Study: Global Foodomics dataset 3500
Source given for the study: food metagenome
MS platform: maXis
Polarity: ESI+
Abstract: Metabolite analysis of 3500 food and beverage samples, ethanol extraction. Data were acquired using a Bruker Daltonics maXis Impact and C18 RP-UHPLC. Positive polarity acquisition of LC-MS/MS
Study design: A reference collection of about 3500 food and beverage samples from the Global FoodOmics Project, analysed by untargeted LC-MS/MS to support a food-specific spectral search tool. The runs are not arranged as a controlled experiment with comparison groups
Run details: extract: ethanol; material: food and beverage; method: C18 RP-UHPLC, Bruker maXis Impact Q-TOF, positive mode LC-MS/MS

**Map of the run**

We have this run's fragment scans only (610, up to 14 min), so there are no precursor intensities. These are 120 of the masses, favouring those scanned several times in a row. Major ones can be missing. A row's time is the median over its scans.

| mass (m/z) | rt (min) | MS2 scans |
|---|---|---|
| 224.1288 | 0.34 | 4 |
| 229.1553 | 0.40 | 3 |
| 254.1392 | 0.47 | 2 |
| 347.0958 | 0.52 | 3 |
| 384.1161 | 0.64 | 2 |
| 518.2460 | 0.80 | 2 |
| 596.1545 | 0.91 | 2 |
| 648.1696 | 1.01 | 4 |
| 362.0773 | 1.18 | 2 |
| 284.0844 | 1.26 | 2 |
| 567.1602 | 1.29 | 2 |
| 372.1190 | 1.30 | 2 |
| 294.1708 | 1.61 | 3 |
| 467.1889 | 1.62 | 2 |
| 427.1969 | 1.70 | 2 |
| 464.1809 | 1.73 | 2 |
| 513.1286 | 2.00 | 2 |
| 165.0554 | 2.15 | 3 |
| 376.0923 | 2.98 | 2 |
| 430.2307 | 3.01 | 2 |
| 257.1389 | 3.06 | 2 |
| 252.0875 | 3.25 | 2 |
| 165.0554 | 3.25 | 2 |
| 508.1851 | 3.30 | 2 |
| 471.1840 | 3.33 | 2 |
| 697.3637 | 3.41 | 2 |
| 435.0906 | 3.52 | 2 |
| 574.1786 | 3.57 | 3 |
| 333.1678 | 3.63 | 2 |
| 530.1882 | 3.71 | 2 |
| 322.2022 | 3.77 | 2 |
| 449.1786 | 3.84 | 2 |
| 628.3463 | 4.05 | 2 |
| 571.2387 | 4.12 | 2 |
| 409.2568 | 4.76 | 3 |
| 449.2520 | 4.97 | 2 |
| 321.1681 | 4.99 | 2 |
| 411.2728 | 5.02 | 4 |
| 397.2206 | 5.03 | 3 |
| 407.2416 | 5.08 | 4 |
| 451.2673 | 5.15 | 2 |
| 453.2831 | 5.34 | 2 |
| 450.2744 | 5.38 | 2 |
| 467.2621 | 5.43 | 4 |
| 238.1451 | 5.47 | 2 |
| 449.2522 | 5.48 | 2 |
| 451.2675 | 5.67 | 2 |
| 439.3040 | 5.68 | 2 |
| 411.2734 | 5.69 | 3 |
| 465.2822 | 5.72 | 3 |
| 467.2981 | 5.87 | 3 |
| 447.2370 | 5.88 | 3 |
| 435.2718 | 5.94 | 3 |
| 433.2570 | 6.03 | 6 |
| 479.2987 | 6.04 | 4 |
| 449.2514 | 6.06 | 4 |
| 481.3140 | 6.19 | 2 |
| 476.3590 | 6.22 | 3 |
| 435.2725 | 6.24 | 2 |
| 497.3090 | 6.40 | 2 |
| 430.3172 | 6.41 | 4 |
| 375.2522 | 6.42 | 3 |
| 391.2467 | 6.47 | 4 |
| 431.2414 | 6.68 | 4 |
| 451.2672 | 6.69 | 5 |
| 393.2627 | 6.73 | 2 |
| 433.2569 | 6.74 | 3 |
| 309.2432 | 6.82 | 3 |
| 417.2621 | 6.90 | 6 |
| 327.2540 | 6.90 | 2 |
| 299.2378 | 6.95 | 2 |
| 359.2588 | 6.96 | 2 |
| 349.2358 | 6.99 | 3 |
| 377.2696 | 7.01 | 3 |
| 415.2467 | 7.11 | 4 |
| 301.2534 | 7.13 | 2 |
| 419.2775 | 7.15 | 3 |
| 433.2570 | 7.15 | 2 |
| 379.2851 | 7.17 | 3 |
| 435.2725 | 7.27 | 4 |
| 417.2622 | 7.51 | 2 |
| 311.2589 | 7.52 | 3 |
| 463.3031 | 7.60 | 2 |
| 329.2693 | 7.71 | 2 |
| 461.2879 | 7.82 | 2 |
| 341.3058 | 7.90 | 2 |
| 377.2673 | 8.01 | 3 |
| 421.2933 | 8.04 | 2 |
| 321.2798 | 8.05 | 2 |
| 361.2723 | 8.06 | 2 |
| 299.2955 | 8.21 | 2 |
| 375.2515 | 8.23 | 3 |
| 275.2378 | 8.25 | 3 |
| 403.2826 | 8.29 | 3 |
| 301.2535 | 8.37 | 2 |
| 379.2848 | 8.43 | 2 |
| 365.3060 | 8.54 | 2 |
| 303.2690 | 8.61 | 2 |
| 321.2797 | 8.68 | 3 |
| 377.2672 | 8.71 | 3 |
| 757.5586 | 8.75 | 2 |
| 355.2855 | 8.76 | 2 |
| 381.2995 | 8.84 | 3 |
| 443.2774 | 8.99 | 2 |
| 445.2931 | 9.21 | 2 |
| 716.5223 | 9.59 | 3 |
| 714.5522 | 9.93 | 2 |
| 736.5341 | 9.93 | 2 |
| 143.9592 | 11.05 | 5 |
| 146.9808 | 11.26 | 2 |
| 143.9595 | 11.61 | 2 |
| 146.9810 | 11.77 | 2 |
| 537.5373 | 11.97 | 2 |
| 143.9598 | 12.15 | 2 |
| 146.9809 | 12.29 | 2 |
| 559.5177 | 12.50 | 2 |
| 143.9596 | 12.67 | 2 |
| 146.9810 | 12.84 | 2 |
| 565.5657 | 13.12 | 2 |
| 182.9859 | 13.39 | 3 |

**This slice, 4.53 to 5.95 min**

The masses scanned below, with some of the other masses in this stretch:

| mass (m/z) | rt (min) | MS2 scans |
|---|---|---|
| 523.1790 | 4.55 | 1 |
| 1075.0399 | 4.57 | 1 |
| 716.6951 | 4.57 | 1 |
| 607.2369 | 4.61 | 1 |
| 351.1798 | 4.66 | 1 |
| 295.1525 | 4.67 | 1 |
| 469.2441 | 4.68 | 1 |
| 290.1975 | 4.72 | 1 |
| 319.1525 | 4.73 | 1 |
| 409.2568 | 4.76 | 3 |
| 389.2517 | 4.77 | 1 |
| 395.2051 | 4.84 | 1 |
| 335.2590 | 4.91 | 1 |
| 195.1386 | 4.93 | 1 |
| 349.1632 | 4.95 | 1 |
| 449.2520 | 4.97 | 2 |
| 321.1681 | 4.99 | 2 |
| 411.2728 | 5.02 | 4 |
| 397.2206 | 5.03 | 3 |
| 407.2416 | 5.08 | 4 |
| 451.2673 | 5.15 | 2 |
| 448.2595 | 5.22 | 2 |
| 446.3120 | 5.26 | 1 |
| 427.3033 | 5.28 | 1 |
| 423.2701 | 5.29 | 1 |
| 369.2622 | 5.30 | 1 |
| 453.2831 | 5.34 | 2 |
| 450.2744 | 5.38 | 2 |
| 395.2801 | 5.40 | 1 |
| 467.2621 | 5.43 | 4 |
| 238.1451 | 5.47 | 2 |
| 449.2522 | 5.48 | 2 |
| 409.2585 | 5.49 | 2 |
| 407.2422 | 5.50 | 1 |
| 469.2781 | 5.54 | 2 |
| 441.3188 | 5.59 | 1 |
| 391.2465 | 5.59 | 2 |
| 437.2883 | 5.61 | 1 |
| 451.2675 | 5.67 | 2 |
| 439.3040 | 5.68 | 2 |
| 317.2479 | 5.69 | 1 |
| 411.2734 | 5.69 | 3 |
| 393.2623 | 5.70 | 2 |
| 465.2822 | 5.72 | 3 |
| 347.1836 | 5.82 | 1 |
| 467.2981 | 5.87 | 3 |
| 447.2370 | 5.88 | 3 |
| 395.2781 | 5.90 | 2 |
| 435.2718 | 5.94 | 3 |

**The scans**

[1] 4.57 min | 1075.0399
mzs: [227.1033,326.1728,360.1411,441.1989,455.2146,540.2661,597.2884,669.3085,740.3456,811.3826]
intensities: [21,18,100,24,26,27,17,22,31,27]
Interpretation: Tentative composition C69H136NO6+. Much of the strong signal is not assigned to this ion.

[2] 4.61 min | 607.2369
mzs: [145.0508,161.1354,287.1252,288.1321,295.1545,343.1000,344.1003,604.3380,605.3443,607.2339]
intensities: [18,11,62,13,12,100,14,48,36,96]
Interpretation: Unassigned.

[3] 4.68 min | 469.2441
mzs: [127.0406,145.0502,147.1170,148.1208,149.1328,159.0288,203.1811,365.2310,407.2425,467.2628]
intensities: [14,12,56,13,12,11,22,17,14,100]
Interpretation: Tentative composition C24H37O9+.

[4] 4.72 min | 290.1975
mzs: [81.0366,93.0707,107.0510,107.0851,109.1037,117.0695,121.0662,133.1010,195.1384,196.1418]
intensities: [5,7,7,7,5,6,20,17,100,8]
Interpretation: Ranked ion formulas (unconfirmed): C14H28NO5+, score 0.67. Assuming C14H28NO5+: fragments: 195.1384 C12H19O2+, 133.1010 C10H13+, 121.0662 C8H9O+, 93.0707 C7H9+.

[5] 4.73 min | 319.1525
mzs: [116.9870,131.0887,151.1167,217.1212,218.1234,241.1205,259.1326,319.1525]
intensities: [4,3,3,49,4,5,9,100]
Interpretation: Tentative composition C16H24NaO5+. Confidence 0.51.
Fragment ions: 319.1525 = C16H24NaO5+ (precursor) | 259.1326 = C14H20NaO3+ (C2H4O2 lost) | 241.1205 = C14H18NaO2+ (C2H6O3 lost) | 217.1212 = C12H18NaO2+

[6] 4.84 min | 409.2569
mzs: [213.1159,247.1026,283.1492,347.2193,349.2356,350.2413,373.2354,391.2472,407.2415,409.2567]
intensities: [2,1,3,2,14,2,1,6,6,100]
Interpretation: Tentative composition C21H38NaO6+. A better scan would help confirm this. Confidence 0.72.
Fragment ions: 409.2567 = C21H38NaO6+ (precursor) | 391.2472 = C21H36NaO5+ (H2O lost) | 349.2356 = C19H34NaO4+ (C2H4O2 lost) | 347.2193 = C19H32NaO4+ (C2H6O2 lost)

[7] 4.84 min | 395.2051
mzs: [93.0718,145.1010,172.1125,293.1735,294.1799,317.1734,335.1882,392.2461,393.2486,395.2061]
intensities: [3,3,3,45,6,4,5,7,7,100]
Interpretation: Tentative composition C19H32NaO7+. Confidence 0.61.
Fragment ions: 395.2061 = C19H32NaO7+ (precursor) | 335.1882 = C19H27O5+ | 317.1734 = C17H26NaO4+ (C2H6O3 lost) | 293.1735 = C15H26NaO4+

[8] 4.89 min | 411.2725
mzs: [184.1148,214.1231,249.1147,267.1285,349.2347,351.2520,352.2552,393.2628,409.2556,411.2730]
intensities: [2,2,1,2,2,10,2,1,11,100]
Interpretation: Ranked ion formulas (unconfirmed): C18H39N2O8+, score 0.13. Neutral losses: H2O to 393.2628, C2H4O2 to 351.2520.

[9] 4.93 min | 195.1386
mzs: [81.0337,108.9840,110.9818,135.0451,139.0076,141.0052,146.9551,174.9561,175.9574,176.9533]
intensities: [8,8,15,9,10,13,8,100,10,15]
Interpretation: Tentative composition C12H19O2+. Much of the strong signal is not assigned to this ion.

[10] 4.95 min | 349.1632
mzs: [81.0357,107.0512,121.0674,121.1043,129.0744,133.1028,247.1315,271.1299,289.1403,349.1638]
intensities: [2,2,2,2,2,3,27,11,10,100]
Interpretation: By mass alone: 133.1028 C10H13+.

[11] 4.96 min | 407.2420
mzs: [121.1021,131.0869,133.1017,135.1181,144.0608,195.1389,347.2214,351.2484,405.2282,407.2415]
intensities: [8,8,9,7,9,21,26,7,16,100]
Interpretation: Tentative composition C21H36NaO6+. Confidence 0.74.
Fragment ions: 407.2415 = C21H36NaO6+ (precursor) | 347.2214 = C19H32NaO4+ (C2H4O2 lost) | 195.1389 = C12H19O2+ | 135.1181 = C10H15+ | 133.1017 = C10H13+ | 131.0869 = C10H11+ | 121.1021 = C9H13+

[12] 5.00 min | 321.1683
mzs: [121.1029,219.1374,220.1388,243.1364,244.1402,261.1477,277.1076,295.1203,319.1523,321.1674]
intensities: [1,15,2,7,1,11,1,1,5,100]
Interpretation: [M+Na]+ of C16H26O5, probably Artemether, COC1OC2OC3(C)CCC4C(C)CCC(C1C)C24OO3. Confidence 0.71. Class: Prenol lipids.
Fragment ions: 321.1674 = C16H26NaO5+ (precursor) | 277.1076 = C13H18NaO5+ (C3H8 lost) | 261.1477 = C14H22NaO3+ (C2H4O2 lost) | 243.1364 = C14H20NaO2+ (C2H6O3 lost) | 219.1374 = C12H20NaO2+
Chance of each structure for C16H26O5 [M+Na]+: 71% Artemether, COC1OC2OC3(C)CCC4C(C)CCC(C1C)C24OO3 | 29% something else

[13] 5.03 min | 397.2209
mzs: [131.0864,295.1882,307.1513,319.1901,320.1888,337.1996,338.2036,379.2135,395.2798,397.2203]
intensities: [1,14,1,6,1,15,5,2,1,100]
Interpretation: Ion C19H34NaO7+, likely [M+Na]+ of C19H34O7; structure open. Confidence 0.72.
Fragment ions: 397.2203 = C19H34NaO7+ (precursor) | 337.1996 = C17H30NaO5+ (C2H4O2 lost) | 319.1901 = C17H28NaO4+ (C2H6O3 lost) | 295.1882 = C15H28NaO4+ | 131.0864 = C10H11+

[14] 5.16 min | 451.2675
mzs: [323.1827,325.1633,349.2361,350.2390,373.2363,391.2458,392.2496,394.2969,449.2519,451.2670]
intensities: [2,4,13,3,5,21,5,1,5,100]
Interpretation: Ion C23H40NaO7+, likely [M+Na]+ of C23H40O7; structure open. Confidence 0.78.
Fragment ions: 451.2670 = C23H40NaO7+ (precursor) | 391.2458 = C21H36NaO5+ (C2H4O2 lost) | 373.2363 = C21H34NaO4+ (C2H6O3 lost) | 349.2361 = C19H34NaO4+ | 325.1633 = C15H26NaO6+

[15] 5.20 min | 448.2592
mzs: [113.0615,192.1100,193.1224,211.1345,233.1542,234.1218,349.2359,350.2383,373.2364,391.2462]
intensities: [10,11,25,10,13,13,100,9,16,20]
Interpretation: No confident match or formula.

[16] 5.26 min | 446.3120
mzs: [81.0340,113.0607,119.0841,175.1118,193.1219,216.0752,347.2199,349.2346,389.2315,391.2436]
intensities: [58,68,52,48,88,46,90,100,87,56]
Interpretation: By mass alone: 113.0607 C6H9O2+, 81.0340 C5H5O+.

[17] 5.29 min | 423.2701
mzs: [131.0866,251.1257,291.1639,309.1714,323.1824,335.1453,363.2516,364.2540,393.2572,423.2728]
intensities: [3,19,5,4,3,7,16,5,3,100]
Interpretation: By mass alone: 131.0866 C10H11+.

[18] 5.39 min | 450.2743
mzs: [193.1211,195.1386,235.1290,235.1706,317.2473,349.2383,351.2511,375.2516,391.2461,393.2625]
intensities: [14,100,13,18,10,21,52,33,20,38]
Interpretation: Unassigned.

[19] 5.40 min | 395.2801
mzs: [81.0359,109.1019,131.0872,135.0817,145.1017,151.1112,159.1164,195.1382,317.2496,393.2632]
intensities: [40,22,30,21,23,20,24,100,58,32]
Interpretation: Ion C23H39O5+, likely [M+H]+ of C23H38O5; structure open. Confidence 0.71.
Fragment ions: 317.2496 = C21H33O2+ (C2H6O3 lost) | 195.1382 = C12H19O2+ | 145.1017 = C11H13+ | 135.0817 = C9H11O+ | 131.0872 = C10H11+ | 109.1019 = C8H13+

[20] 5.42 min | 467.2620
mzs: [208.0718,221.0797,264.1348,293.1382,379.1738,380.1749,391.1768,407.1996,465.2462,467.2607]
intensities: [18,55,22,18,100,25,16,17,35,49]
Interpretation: Unassigned.

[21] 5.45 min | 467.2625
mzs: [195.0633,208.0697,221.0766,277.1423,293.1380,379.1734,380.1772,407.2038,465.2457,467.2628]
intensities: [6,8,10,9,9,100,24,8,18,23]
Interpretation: C21H35N6O6+ fits the precursor's mass; [M+H]+ of C21H34N6O6. Structure not assigned.
Fragment ions: 467.2628 = C21H35N6O6+ (precursor) | 407.2038 = C18H27N6O5+ (C3H8O lost) | 379.1734 = C16H23N6O5+ (C5H12O lost) | 293.1380 = C12H17N6O3+

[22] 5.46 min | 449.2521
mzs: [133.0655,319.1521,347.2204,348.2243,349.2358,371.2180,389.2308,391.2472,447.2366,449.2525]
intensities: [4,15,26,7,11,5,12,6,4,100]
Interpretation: Tentative composition C23H38NaO7+. Confidence 0.69.
Fragment ions: 449.2525 = C23H38NaO7+ (precursor) | 391.2472 = C21H36NaO5+ (C2H2O2 lost) | 389.2308 = C21H34NaO5+ (C2H4O2 lost) | 349.2358 = C19H34NaO4+ | 347.2204 = C19H32NaO4+ | 319.1521 = C16H24NaO5+ | 133.0655 = C9H9O+

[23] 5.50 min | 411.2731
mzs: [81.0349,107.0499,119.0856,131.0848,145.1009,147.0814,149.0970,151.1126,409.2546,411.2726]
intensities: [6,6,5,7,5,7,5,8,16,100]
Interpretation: By mass alone: 151.1126 C10H15O+, 149.0970 C10H13O+, 119.0856 C9H11+, 107.0499 C7H7O+.

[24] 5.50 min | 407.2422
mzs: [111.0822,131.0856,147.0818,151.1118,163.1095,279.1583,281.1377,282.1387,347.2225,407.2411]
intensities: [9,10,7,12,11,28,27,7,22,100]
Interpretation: Tentative composition C21H36NaO6+. Confidence 0.81.
Fragment ions: 407.2411 = C21H36NaO6+ (precursor) | 281.1377 = C13H22NaO5+ | 279.1583 = C14H24NaO4+ | 163.1095 = C9H16NaO+ | 151.1118 = C10H15O+ | 147.0818 = C10H11O+ | 131.0856 = C10H11+

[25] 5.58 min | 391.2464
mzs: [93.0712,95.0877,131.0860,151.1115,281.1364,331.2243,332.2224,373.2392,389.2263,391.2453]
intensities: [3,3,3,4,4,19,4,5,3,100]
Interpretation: Tentative composition C21H36NaO5+.

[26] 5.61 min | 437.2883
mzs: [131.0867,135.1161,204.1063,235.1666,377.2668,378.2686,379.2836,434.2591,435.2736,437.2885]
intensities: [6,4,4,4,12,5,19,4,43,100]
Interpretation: Tentative composition C23H42NaO6+.

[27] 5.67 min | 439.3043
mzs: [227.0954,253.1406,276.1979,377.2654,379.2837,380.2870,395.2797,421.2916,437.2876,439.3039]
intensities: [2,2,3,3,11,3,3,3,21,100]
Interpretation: Tentative composition C20H43N2O8+.

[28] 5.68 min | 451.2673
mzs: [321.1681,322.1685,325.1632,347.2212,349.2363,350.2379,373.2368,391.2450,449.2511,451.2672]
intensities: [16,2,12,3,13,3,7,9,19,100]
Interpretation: Tentative composition C23H40NaO7+. Confidence 0.51.
Fragment ions: 451.2672 = C23H40NaO7+ (precursor) | 373.2368 = C21H34NaO4+ (C2H6O3 lost) | 349.2363 = C19H34NaO4+ | 347.2212 = C19H32NaO4+ | 325.1632 = C15H26NaO6+ | 321.1681 = C16H26NaO5+

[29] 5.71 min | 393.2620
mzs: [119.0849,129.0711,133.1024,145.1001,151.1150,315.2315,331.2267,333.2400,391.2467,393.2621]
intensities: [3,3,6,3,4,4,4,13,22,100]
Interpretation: Ion C21H38NaO5+, likely [M+Na]+ of C21H38O5; structure open.

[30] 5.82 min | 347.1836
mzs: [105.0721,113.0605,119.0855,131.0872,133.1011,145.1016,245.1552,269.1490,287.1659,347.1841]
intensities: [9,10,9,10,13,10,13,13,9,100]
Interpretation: Tentative composition C18H28NaO5+. Confidence 0.76.
Fragment ions: 347.1841 = C18H28NaO5+ (precursor) | 287.1659 = C18H23O3+ | 245.1552 = C16H21O2+ | 145.1016 = C11H13+ | 133.1011 = C10H13+ | 131.0872 = C10H11+ | 119.0855 = C9H11+ | 113.0605 = C6H9O2+

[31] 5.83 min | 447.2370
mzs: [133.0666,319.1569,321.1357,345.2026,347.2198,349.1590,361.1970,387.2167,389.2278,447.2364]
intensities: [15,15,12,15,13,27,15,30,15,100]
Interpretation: Tentative composition C23H36NaO7+. A better scan would help confirm this.

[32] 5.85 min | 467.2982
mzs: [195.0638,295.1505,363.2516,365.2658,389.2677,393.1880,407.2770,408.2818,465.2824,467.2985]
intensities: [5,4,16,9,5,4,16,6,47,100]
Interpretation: Tentative composition C24H44NaO7+.

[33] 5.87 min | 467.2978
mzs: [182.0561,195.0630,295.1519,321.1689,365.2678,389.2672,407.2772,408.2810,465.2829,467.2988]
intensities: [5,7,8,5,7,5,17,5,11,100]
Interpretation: Ion C24H44NaO7+, likely [M+Na]+ of C24H44O7; structure open. Confidence 0.70.
Fragment ions: 467.2988 = C24H44NaO7+ (precursor) | 407.2772 = C22H40NaO5+ (C2H4O2 lost) | 389.2672 = C22H38NaO4+ (C2H6O3 lost) | 365.2678 = C20H38NaO4+ | 321.1689 = C16H26NaO5+ | 295.1519 = C14H24NaO5+ | 195.0630 = C8H12NaO4+

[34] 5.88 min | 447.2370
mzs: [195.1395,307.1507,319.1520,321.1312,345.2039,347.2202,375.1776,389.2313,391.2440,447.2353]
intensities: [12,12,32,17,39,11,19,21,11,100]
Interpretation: Tentative composition C23H36NaO7+. Confidence 0.83.
Fragment ions: 447.2353 = C23H36NaO7+ (precursor) | 389.2313 = C21H34NaO5+ (C2H2O2 lost) | 347.2202 = C19H32NaO4+ | 345.2039 = C19H30NaO4+ | 321.1312 = C15H22NaO6+ | 319.1520 = C16H24NaO5+ | 195.1395 = C12H19O2+

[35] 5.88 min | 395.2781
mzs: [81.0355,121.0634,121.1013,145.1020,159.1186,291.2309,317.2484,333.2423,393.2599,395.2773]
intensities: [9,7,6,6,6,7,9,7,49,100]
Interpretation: By mass alone: 159.1186 C12H15+, 145.1020 C11H13+, 121.1013 C9H13+.

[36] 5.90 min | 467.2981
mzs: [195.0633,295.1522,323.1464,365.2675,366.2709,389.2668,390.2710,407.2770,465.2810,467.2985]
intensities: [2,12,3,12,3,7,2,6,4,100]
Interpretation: Ion C24H44NaO7+, likely [M+Na]+ of C24H44O7; structure open. Confidence 0.75.
Fragment ions: 467.2985 = C24H44NaO7+ (precursor) | 407.2770 = C22H40NaO5+ (C2H4O2 lost) | 389.2668 = C22H38NaO4+ (C2H6O3 lost) | 365.2675 = C20H38NaO4+ | 295.1522 = C14H24NaO5+ | 195.0633 = C8H12NaO4+

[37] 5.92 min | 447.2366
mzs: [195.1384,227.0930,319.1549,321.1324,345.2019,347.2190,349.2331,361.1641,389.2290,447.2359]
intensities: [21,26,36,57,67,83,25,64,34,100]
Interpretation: Tentative composition C23H36NaO7+. Confidence 0.59.
Fragment ions: 447.2359 = C23H36NaO7+ (precursor) | 361.1641 = C18H26NaO6+ (C5H10O lost) | 321.1324 = C15H22NaO6+ | 227.0930 = C11H15O5+ | 195.1384 = C12H19O2+

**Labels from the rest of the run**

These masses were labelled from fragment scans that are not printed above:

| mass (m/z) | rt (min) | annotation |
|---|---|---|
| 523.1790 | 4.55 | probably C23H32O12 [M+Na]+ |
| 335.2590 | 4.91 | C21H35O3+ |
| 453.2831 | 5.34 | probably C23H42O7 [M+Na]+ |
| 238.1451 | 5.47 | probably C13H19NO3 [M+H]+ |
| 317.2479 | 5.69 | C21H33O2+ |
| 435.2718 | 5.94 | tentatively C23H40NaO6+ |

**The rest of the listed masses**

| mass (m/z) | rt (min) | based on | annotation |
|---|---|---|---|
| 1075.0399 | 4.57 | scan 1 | tentatively C69H136NO6+ (the spectrum may be mixed) |
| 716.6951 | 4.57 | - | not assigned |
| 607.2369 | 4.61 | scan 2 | not assigned |
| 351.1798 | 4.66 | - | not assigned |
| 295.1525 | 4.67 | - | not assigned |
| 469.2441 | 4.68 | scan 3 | tentatively C24H37O9+ |
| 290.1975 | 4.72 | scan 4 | not assigned |
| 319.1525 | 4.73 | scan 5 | tentatively C16H24NaO5+ |
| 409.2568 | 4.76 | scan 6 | tentatively C21H38NaO6+ |
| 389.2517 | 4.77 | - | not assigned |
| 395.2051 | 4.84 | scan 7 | tentatively C19H32NaO7+ |
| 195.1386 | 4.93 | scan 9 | tentatively C12H19O2+ (the spectrum may be mixed) |
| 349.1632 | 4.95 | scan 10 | not assigned |
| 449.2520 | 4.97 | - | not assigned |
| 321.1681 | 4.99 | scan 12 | likely Artemether, C16H26O5 [M+Na]+ |
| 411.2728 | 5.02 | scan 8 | not assigned |
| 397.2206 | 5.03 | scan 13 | probably C19H34O7 [M+Na]+ |
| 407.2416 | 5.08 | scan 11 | tentatively C21H36NaO6+ |
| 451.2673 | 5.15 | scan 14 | probably C23H40O7 [M+Na]+ |
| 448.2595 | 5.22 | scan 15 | not assigned |
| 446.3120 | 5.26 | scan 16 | not assigned |
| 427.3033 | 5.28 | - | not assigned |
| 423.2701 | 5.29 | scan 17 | not assigned |
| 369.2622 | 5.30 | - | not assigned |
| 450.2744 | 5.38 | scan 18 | not assigned |
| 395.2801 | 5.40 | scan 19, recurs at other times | probably C23H38O5 [M+H]+ (perhaps background, or a peak's tail) |
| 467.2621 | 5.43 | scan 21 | probably C21H34N6O6 [M+H]+ |
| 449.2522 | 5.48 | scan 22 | tentatively C23H38NaO7+ |
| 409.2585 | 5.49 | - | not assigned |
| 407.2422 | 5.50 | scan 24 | tentatively C21H36NaO6+ |
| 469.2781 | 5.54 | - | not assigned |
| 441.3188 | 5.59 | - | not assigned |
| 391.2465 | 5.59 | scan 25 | tentatively C21H36NaO5+ |
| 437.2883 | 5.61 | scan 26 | tentatively C23H42NaO6+ |
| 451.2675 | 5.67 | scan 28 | tentatively C23H40NaO7+ |
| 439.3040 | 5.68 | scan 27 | tentatively C20H43N2O8+ |
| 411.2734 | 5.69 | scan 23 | not assigned |
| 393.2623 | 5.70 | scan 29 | probably C21H38O5 [M+Na]+ |
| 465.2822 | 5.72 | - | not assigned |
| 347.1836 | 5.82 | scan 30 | tentatively C18H28NaO5+ |
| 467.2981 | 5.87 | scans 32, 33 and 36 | probably C24H44O7 [M+Na]+ |
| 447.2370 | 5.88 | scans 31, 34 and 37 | tentatively C23H36NaO7+ |
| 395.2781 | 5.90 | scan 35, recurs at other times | not assigned (perhaps background, or a peak's tail) |